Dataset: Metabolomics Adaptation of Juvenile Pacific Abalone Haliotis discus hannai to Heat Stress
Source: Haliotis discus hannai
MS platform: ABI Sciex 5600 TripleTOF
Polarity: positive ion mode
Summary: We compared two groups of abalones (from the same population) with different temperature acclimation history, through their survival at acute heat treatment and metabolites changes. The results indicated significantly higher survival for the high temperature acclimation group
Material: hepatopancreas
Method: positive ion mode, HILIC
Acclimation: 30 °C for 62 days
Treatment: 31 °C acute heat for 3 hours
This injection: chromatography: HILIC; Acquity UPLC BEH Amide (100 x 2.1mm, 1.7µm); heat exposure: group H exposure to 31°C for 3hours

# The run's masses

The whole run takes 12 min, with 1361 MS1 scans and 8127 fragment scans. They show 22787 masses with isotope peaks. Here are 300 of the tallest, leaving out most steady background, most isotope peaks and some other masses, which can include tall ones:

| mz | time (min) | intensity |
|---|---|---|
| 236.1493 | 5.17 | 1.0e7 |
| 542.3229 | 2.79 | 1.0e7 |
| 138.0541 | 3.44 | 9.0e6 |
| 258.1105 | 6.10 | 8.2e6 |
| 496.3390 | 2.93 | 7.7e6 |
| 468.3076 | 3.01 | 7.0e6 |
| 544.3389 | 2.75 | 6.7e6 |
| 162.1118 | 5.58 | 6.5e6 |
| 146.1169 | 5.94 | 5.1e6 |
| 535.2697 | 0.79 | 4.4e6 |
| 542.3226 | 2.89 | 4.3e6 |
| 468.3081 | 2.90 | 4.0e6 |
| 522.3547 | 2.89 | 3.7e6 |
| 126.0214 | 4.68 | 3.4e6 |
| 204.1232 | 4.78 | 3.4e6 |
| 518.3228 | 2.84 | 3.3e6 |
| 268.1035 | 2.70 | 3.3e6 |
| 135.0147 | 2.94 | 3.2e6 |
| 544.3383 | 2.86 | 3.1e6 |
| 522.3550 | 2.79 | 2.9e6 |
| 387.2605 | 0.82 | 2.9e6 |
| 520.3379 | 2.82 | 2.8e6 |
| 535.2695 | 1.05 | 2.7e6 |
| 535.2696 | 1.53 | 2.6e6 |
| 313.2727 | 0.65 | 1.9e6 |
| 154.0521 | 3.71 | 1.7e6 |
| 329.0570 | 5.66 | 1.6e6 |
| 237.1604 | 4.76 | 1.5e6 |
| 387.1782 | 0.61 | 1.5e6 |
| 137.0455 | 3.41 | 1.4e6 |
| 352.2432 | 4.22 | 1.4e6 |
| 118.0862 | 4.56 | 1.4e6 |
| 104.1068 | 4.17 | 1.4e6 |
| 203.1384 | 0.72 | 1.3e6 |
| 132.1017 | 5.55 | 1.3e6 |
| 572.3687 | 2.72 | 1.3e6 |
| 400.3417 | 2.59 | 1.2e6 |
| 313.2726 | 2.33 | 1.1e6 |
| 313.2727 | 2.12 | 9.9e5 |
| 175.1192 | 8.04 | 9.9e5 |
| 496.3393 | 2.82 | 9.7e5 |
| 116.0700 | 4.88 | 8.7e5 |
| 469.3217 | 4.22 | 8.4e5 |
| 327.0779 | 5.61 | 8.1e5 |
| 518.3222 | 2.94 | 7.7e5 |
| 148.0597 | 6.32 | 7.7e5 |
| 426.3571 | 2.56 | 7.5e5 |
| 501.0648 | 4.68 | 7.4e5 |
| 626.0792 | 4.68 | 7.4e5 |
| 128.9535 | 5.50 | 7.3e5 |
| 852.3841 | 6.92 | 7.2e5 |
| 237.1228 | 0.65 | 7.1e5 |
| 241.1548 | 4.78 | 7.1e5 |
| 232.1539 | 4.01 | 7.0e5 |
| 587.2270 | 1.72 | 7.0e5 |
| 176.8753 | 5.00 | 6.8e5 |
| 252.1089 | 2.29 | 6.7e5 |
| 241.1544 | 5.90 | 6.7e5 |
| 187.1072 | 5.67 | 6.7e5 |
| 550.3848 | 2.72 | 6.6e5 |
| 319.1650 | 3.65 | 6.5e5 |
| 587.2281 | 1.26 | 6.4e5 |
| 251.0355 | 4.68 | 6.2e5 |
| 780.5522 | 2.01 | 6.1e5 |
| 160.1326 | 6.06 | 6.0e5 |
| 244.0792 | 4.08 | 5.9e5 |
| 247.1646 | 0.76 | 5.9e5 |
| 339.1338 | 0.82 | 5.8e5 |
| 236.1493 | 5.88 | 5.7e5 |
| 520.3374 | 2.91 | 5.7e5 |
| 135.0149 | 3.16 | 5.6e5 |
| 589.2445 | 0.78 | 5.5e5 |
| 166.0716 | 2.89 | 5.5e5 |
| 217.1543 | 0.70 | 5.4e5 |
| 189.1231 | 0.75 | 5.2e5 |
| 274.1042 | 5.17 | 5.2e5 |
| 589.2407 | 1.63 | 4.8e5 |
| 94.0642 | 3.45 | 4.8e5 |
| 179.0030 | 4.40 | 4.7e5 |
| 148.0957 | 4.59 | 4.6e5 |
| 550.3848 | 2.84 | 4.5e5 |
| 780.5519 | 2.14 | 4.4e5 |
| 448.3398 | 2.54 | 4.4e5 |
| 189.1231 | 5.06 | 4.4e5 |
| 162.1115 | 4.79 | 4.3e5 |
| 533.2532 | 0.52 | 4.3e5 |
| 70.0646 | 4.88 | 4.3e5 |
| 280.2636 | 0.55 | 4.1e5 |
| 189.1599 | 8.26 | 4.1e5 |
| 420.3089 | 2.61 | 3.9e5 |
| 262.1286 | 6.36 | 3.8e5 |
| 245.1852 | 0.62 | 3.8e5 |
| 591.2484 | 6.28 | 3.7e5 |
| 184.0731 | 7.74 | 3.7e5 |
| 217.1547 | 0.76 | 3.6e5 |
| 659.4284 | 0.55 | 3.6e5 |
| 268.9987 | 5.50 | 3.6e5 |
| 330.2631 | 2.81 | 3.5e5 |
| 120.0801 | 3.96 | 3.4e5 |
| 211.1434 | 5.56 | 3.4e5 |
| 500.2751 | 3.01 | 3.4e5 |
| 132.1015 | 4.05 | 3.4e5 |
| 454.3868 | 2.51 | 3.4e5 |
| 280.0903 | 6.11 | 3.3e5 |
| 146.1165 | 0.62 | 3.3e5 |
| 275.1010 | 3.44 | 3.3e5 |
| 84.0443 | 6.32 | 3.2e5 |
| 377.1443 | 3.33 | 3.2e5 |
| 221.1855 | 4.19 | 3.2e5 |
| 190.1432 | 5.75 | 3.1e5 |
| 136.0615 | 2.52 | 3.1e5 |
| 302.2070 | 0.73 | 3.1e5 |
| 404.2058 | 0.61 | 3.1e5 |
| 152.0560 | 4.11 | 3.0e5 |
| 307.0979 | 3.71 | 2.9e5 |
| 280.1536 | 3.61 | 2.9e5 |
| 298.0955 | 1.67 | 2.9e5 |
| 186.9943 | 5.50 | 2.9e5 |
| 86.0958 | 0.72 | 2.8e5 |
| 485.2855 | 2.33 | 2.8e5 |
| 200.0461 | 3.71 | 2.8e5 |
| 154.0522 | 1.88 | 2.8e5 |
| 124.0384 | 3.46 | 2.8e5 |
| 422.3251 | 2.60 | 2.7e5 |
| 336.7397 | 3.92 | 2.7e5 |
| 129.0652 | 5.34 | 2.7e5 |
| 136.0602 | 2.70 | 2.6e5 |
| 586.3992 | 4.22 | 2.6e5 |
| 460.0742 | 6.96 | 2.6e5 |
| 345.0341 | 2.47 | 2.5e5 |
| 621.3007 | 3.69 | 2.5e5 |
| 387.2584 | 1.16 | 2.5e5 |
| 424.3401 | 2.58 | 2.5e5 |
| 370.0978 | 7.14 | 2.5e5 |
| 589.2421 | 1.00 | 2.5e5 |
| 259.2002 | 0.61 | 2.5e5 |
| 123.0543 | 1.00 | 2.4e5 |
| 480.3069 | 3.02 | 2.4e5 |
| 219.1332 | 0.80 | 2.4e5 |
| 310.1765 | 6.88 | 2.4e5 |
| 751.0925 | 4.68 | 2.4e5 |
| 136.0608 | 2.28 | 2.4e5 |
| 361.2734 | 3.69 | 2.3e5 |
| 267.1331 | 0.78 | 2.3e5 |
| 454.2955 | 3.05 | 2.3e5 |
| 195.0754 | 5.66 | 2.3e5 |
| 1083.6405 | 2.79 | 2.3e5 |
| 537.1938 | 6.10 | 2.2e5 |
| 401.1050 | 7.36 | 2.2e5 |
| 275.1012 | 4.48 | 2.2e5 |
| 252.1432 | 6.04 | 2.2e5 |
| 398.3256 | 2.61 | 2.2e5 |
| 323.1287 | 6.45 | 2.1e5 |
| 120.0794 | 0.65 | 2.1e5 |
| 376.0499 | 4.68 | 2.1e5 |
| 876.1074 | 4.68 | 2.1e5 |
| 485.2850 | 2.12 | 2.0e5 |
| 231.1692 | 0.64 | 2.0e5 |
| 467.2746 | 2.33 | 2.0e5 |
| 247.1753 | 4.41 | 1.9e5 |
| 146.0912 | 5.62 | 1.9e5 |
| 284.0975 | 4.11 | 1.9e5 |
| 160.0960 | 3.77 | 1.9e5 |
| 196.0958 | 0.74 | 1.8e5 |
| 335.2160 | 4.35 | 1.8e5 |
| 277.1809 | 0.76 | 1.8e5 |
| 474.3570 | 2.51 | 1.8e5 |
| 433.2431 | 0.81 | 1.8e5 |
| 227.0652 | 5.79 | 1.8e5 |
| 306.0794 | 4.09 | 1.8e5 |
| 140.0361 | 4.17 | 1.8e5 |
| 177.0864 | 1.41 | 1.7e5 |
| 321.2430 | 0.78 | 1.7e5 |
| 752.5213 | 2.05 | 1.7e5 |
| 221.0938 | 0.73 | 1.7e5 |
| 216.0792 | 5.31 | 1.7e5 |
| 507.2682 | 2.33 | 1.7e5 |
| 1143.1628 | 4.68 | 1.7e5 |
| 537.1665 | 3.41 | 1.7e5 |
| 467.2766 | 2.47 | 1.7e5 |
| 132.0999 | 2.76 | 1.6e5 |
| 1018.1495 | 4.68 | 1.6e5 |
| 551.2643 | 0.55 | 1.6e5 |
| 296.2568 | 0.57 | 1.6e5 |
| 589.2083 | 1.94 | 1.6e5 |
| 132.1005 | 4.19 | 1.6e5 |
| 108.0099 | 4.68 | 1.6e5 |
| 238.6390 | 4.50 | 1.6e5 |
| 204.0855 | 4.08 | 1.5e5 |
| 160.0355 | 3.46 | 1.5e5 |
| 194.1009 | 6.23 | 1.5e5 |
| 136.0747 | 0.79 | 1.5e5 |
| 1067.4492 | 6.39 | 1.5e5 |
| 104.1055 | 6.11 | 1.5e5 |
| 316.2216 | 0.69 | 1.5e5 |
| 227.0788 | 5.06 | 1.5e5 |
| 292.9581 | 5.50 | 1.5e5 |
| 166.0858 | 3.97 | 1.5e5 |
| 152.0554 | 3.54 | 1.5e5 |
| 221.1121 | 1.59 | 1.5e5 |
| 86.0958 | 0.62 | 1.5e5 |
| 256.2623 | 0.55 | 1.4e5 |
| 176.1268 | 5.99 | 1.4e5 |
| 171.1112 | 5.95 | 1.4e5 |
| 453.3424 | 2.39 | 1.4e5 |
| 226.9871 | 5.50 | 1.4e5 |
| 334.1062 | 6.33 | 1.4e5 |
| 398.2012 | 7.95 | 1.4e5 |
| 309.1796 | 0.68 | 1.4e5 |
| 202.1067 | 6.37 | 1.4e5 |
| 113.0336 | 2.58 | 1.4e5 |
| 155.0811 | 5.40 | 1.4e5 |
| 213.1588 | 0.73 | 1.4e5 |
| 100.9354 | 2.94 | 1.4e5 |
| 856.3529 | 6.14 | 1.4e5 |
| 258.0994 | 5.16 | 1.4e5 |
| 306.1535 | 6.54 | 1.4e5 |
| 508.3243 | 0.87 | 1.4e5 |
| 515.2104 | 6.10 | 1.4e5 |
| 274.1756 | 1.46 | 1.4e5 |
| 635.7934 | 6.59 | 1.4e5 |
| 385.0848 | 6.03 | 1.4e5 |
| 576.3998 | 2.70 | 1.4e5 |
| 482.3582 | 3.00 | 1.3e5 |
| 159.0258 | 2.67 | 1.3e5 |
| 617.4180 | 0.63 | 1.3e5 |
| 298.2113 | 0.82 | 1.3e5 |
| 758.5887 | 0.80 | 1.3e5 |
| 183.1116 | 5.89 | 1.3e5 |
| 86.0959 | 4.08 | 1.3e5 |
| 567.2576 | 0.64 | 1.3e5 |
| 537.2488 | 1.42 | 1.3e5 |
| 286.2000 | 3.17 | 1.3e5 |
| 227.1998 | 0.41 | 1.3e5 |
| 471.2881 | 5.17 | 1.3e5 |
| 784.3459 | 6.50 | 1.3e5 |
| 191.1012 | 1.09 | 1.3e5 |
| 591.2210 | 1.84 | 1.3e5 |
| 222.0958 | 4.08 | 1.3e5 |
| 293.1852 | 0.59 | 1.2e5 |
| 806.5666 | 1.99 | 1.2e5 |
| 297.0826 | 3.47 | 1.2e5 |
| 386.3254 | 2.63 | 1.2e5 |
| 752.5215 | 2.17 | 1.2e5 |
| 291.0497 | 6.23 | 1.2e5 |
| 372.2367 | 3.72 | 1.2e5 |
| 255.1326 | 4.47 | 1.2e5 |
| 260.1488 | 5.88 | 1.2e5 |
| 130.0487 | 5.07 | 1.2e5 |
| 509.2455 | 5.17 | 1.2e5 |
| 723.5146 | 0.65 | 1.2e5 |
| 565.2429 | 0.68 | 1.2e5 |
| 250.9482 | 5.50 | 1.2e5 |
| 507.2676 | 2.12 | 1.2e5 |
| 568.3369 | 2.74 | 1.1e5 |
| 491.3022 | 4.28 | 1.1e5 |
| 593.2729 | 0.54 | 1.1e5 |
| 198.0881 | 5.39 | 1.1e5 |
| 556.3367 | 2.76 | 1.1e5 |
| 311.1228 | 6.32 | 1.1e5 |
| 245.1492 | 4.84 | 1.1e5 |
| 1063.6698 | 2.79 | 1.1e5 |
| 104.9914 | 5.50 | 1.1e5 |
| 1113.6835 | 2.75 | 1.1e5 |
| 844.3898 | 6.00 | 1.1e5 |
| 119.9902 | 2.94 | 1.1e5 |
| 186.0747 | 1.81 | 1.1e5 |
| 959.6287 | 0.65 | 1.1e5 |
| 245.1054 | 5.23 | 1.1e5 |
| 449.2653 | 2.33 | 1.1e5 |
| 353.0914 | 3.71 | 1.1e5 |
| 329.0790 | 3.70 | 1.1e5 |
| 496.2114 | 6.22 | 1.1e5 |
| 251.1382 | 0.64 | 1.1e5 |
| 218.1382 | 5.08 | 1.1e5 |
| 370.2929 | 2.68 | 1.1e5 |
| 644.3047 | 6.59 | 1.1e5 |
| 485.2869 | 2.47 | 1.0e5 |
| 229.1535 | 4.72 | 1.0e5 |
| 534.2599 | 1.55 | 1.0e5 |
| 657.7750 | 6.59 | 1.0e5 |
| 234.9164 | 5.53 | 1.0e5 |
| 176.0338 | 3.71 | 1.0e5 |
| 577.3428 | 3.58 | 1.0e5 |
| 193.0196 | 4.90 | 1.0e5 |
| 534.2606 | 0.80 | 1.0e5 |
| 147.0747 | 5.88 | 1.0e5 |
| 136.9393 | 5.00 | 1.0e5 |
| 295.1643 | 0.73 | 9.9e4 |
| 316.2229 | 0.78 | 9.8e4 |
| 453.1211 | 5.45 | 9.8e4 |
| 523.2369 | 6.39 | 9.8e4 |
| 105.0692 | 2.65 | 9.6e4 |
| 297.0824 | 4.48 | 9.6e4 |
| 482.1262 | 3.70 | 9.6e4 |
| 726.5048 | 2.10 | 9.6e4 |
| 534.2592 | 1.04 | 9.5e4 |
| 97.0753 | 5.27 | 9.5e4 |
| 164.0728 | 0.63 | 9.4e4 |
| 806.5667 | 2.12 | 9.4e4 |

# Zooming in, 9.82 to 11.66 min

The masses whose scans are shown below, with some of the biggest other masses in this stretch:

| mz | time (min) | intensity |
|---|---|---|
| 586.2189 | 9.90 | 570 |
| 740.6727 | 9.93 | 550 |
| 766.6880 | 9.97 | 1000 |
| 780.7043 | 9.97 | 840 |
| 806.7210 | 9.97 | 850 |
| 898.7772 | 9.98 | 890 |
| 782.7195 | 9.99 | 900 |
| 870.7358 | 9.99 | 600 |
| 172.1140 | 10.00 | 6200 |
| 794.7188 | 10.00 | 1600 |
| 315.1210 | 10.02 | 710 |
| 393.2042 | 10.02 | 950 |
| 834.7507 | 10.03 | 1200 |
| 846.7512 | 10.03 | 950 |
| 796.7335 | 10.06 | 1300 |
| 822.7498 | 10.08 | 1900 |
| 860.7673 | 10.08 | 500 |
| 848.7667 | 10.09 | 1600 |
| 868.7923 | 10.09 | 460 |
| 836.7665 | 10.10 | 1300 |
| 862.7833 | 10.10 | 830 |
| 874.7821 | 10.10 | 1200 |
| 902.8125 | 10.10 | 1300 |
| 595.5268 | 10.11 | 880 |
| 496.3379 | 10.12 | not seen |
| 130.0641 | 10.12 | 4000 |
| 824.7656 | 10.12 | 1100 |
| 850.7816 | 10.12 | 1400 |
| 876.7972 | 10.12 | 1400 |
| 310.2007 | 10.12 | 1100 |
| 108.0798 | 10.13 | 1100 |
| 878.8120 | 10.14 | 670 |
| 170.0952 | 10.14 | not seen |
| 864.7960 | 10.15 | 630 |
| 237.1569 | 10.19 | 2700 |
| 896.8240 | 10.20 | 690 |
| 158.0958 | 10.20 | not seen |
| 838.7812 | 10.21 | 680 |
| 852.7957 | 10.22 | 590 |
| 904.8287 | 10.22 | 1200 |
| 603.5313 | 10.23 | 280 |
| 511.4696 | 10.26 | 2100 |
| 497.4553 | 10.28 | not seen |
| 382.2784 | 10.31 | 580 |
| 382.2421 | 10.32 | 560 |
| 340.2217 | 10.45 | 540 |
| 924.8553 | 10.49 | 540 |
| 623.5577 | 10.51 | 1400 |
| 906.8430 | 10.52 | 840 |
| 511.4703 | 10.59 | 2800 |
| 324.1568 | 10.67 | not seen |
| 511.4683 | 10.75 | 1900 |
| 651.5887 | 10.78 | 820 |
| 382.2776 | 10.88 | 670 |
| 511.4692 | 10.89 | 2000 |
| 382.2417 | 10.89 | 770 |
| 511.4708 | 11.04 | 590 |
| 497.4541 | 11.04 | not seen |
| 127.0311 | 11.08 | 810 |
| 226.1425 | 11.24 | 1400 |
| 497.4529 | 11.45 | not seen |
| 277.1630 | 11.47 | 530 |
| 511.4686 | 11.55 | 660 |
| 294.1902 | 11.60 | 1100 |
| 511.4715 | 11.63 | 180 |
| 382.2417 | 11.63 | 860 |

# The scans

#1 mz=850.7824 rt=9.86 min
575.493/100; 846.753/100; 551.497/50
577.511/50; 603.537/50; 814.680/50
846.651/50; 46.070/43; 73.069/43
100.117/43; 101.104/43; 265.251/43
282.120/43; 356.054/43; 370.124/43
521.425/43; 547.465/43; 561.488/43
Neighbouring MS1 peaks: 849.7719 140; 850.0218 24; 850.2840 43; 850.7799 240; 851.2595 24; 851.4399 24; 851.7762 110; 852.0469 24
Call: Tentative composition C53H104NO6+. A better scan would help confirm this. Much of the strong signal is not assigned to this ion.

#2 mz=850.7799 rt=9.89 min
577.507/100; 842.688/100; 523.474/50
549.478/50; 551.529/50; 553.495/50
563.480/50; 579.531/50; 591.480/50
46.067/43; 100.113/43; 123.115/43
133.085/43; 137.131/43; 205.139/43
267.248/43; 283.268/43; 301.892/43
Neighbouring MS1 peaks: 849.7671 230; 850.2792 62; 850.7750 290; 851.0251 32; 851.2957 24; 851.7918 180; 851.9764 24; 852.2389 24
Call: Tentative composition C53H104NO6+. A better scan would help confirm this.

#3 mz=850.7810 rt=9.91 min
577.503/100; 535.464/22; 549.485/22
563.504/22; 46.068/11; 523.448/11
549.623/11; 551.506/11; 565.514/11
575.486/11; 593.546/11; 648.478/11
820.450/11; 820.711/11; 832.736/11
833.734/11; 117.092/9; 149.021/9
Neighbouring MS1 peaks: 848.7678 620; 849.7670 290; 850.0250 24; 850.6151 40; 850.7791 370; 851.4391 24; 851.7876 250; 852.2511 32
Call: Tentative composition C53H104NO6+.

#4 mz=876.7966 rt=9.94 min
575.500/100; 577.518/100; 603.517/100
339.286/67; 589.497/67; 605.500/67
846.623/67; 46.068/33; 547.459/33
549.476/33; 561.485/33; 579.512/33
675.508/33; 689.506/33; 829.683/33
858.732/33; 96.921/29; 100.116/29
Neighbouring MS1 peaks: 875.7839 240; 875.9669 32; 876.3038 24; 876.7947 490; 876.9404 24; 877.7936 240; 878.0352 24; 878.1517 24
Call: Tentative composition C55H106NO6+. Much of the strong signal is not assigned to this ion.

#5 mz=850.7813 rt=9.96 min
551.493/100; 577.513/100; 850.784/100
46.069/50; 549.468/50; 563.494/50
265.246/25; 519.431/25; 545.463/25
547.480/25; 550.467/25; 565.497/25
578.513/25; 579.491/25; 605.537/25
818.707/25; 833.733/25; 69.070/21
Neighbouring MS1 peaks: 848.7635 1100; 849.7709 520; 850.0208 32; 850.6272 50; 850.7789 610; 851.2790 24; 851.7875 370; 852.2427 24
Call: Tentative composition C53H104NO6+. A better scan would help confirm this.

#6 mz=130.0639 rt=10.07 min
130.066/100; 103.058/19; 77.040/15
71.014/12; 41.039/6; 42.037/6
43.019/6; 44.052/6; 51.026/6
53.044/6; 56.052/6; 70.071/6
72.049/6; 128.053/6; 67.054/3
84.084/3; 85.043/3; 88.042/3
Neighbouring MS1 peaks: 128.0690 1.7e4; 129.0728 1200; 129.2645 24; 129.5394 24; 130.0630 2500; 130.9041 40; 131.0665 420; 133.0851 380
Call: The ion is C9H8N+.

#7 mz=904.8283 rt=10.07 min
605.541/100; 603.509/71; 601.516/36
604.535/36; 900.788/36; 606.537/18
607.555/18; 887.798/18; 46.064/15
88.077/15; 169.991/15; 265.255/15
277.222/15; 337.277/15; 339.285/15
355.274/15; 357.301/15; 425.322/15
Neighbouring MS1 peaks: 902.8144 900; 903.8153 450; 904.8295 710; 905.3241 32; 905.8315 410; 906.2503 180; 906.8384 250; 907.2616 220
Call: Tentative composition C57H110NO6+. Much of the strong signal is not assigned to this ion.

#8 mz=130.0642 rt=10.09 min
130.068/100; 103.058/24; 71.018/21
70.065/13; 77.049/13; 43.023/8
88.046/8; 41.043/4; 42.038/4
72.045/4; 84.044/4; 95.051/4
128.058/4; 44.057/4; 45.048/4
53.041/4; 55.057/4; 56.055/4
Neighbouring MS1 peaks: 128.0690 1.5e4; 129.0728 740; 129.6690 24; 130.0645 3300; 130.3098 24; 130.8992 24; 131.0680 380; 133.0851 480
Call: No annotation.

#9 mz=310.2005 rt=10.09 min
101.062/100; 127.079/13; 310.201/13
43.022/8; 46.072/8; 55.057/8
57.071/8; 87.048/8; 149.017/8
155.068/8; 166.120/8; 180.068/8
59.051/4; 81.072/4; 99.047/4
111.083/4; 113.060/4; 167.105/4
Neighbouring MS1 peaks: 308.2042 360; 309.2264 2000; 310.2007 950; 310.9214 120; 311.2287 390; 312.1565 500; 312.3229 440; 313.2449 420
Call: Tentative composition C17H28NO4+. A better scan would help confirm this.
Peaks:
  310.201: C17H28NO4+ (precursor)
  180.068: C9H10NO3+ loss of C8H18O
  113.060: C6H9O2+ loss of C11H19NO2
  111.083: C7H11O+ loss of C10H17NO3
  101.062: C5H9O2+
  81.072: C6H9+
  59.051: C3H7O+
  57.071: C4H9+

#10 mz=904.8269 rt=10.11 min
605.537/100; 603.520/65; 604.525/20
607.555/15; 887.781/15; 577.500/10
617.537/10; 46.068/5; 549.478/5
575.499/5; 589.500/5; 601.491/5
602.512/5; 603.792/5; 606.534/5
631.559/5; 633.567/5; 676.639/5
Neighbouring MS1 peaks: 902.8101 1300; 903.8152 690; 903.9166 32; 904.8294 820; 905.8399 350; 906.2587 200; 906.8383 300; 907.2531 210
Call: Tentative composition C57H110NO6+. Likely class: Glycerolipids.

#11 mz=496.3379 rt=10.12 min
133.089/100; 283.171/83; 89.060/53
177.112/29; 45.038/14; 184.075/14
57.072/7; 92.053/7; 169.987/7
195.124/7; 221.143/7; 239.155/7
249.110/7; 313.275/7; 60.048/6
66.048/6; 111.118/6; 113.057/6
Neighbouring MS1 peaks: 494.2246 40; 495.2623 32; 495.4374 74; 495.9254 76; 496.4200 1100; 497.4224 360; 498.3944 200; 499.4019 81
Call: Low-mass fragments fit 111.118 C8H15+, 89.060 C4H9O2+. Often a marker: 89.060 (polyethylene glycol unit); isomers are possible. Formula candidates: C24H51NO7P+, score 0.25.

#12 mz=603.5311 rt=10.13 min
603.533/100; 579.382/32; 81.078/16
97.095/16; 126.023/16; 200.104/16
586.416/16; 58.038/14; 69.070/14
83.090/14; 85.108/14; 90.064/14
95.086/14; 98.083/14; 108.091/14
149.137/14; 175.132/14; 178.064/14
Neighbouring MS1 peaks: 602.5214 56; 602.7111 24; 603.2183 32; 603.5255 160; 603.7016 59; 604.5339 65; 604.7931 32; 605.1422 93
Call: Tentative composition C39H71O4+. This spectrum alone may not be enough to confirm it. Much of the strong signal is not assigned to this ion.

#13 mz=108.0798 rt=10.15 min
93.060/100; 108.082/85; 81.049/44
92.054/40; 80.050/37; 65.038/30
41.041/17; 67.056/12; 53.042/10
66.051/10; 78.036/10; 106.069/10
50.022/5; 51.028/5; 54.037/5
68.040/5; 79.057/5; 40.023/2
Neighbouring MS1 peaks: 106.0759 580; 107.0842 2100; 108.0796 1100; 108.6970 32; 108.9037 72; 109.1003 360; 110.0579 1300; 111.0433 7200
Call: The ion is C7H10N+. A better scan would help confirm this. Much of the strong signal is not assigned to this ion.

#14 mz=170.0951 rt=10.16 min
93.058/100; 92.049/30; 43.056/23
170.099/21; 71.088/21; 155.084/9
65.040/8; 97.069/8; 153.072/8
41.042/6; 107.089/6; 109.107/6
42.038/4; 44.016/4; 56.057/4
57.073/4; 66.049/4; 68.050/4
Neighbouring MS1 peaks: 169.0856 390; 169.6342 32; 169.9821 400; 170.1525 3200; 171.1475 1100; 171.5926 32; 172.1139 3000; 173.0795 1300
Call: The ion is C12H12N+. Likely class: Benzene and substituted derivatives.
Peaks:
  170.099: C12H12N+ (precursor)
  153.072: C12H9+ loss of NH3
  65.040: C5H5+ loss of C7H7N

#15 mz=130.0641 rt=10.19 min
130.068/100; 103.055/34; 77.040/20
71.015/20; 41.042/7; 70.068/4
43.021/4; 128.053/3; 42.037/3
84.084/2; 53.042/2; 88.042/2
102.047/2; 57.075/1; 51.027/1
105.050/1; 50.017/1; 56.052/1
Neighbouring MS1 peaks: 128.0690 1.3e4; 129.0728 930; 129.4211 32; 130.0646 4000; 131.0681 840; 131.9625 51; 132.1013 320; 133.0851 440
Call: Neutral losses: HCN to 103.055. Low-mass fragments fit 77.040 C6H5+.

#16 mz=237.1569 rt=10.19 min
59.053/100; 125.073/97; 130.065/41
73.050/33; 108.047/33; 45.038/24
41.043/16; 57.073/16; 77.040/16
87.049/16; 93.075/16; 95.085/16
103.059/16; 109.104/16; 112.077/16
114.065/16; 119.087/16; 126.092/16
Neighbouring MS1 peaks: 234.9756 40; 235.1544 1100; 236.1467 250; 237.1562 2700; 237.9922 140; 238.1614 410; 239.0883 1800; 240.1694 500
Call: Unknown.

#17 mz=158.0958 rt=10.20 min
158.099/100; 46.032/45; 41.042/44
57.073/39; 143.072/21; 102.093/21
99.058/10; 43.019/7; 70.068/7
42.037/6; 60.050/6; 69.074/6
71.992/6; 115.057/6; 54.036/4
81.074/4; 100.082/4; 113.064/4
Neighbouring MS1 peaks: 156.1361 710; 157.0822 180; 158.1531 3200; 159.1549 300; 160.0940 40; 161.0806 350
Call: Tentative composition C11H12N+. This spectrum alone may not be enough to confirm it. Much of the strong signal is not assigned to this ion.

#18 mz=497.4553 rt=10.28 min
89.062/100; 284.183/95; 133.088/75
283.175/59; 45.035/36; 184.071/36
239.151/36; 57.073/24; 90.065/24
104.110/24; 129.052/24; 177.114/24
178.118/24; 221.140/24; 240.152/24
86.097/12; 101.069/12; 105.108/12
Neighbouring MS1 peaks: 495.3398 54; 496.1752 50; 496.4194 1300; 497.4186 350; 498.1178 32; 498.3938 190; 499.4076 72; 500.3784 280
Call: Low-mass fragments fit 86.097 C5H12N+, 45.035 C2H5O+.

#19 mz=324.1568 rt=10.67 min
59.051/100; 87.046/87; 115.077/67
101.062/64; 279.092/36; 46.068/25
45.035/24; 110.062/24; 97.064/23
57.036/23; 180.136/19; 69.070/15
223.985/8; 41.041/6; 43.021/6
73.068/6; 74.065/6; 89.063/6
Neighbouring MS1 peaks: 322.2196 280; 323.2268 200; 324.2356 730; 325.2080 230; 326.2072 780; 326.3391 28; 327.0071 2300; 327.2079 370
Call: Low-mass fragments fit 101.062 C5H9O2+, 69.070 C5H9+, 59.051 C3H7O+, 45.035 C2H5O+.

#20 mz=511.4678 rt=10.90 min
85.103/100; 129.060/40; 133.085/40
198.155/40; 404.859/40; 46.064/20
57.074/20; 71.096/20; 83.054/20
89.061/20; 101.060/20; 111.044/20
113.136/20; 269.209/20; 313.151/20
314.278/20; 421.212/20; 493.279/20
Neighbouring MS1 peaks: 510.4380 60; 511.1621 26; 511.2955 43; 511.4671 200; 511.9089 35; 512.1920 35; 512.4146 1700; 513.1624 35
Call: Low-mass fragments fit 89.061 C4H9O2+, 85.103 C6H13+, 46.064 C2H8N+. Often a marker: 89.061 (polyethylene glycol unit); isomers are possible.

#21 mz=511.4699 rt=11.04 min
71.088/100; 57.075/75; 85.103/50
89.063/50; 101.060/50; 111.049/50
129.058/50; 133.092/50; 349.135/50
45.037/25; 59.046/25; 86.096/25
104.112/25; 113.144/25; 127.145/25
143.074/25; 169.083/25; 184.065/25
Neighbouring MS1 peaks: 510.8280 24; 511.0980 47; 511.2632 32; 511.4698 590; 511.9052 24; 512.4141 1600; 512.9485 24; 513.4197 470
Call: Low-mass fragments fit 86.096 C5H12N+, 85.103 C6H13+, 71.088 C5H11+. Often a marker: 86.096 (leucine or isoleucine immonium); isomers are possible.

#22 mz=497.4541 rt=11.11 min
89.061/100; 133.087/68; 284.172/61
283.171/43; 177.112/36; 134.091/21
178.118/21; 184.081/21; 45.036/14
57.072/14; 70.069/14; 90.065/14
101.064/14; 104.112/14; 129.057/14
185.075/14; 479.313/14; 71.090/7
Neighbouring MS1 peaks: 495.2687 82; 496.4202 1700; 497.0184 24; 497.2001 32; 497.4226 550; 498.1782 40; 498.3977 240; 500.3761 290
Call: Tentative composition C31H61O4+. This spectrum alone may not be enough to confirm it. Much of the strong signal is not assigned to this ion.

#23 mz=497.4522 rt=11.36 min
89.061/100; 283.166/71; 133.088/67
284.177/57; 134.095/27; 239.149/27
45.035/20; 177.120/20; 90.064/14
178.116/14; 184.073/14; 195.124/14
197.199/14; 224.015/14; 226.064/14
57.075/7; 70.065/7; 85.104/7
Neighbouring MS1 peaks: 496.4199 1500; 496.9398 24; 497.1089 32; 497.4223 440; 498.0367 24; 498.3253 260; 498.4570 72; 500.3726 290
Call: Low-mass fragments fit 89.061 C4H9O2+, 70.065 C4H8N+, 45.035 C2H5O+. Often a marker: 89.061 (polyethylene glycol unit); isomers are possible.

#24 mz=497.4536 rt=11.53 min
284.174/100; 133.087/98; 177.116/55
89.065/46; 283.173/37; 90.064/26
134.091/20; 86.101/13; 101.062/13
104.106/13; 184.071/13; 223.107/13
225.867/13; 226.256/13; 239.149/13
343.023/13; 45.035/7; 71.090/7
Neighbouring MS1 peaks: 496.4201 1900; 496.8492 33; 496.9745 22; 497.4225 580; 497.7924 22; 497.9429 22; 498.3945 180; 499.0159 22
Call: Low-mass fragments fit 101.062 C5H9O2+, 45.035 C2H5O+.

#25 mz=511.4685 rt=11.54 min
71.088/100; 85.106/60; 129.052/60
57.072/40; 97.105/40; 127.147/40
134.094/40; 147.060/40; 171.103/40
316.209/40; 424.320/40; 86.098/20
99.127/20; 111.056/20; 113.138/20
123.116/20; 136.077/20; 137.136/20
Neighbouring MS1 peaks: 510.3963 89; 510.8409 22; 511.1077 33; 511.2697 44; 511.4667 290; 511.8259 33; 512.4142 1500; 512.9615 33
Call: Low-mass fragments fit 86.098 C5H12N+, 71.088 C5H11+. Often a marker: 86.098 (leucine or isoleucine immonium); isomers are possible.

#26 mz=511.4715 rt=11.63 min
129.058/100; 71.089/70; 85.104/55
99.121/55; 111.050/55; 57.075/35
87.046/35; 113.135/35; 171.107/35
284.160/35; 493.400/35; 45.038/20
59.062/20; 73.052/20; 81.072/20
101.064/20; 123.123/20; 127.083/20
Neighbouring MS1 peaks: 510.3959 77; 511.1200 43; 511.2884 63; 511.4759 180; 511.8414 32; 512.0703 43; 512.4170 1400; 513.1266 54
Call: Low-mass fragments fit 113.135 C8H17+, 81.072 C6H9+, 59.062 C2H7N2+.

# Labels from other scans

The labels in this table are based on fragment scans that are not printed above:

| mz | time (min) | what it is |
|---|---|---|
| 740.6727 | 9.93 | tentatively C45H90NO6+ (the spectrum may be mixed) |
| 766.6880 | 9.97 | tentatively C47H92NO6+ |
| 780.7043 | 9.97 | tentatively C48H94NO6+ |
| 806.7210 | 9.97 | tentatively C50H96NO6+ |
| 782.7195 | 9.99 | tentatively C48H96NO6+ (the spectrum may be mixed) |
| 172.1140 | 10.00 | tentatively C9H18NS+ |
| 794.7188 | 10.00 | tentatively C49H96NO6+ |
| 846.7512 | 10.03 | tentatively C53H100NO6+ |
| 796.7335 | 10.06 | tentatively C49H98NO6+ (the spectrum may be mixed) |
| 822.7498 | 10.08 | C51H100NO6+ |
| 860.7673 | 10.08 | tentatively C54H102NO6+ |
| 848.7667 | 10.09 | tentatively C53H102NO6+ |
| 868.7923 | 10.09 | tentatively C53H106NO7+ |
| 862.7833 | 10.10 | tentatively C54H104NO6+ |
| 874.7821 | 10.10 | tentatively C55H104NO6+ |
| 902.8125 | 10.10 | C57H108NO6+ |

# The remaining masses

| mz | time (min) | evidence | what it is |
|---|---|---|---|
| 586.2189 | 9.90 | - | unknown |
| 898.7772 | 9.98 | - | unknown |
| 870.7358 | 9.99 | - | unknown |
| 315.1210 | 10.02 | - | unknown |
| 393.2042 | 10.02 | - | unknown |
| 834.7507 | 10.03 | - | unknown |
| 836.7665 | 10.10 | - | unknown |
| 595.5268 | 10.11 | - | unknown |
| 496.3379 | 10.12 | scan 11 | unknown |
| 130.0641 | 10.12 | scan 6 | probably C9H8N+ |
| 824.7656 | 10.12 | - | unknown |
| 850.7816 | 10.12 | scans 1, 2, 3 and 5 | tentatively C53H104NO6+ (the spectrum may be mixed) |
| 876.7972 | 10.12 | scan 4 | tentatively C55H106NO6+ (the spectrum may be mixed) |
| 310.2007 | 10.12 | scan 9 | tentatively C17H28NO4+ |
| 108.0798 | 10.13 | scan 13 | probably C7H10N+ (the spectrum may be mixed) |
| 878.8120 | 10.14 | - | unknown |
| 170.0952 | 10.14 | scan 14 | C12H12N+ (not in the survey scan, so doubtful) |
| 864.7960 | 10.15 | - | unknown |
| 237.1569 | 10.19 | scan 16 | unknown |
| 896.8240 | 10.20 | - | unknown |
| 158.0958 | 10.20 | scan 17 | tentatively C11H12N+ (the spectrum may be mixed) (not in the survey scan, so doubtful) |
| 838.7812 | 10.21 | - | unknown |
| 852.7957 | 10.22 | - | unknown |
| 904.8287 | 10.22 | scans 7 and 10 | tentatively C57H110NO6+ (the spectrum may be mixed) |
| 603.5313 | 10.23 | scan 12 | tentatively C39H71O4+ (the spectrum may be mixed) |
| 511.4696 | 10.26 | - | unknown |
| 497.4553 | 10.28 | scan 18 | unknown |
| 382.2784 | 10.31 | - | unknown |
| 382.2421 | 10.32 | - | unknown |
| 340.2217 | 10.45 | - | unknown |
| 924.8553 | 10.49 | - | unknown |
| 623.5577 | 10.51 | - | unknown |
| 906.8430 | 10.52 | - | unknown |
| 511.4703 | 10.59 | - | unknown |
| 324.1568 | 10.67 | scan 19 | unknown |
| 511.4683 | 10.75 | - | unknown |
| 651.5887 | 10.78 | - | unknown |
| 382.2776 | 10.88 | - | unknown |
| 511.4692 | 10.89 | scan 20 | unknown |
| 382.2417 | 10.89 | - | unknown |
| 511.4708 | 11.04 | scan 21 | unknown |
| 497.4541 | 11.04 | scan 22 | tentatively C31H61O4+ (the spectrum may be mixed) (not in the survey scan, so doubtful) |
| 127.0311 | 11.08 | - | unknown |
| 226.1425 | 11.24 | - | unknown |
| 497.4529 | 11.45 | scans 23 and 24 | unknown |
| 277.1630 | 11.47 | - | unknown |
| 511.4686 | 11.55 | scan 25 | unknown |
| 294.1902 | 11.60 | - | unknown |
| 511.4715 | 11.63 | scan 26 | unknown |
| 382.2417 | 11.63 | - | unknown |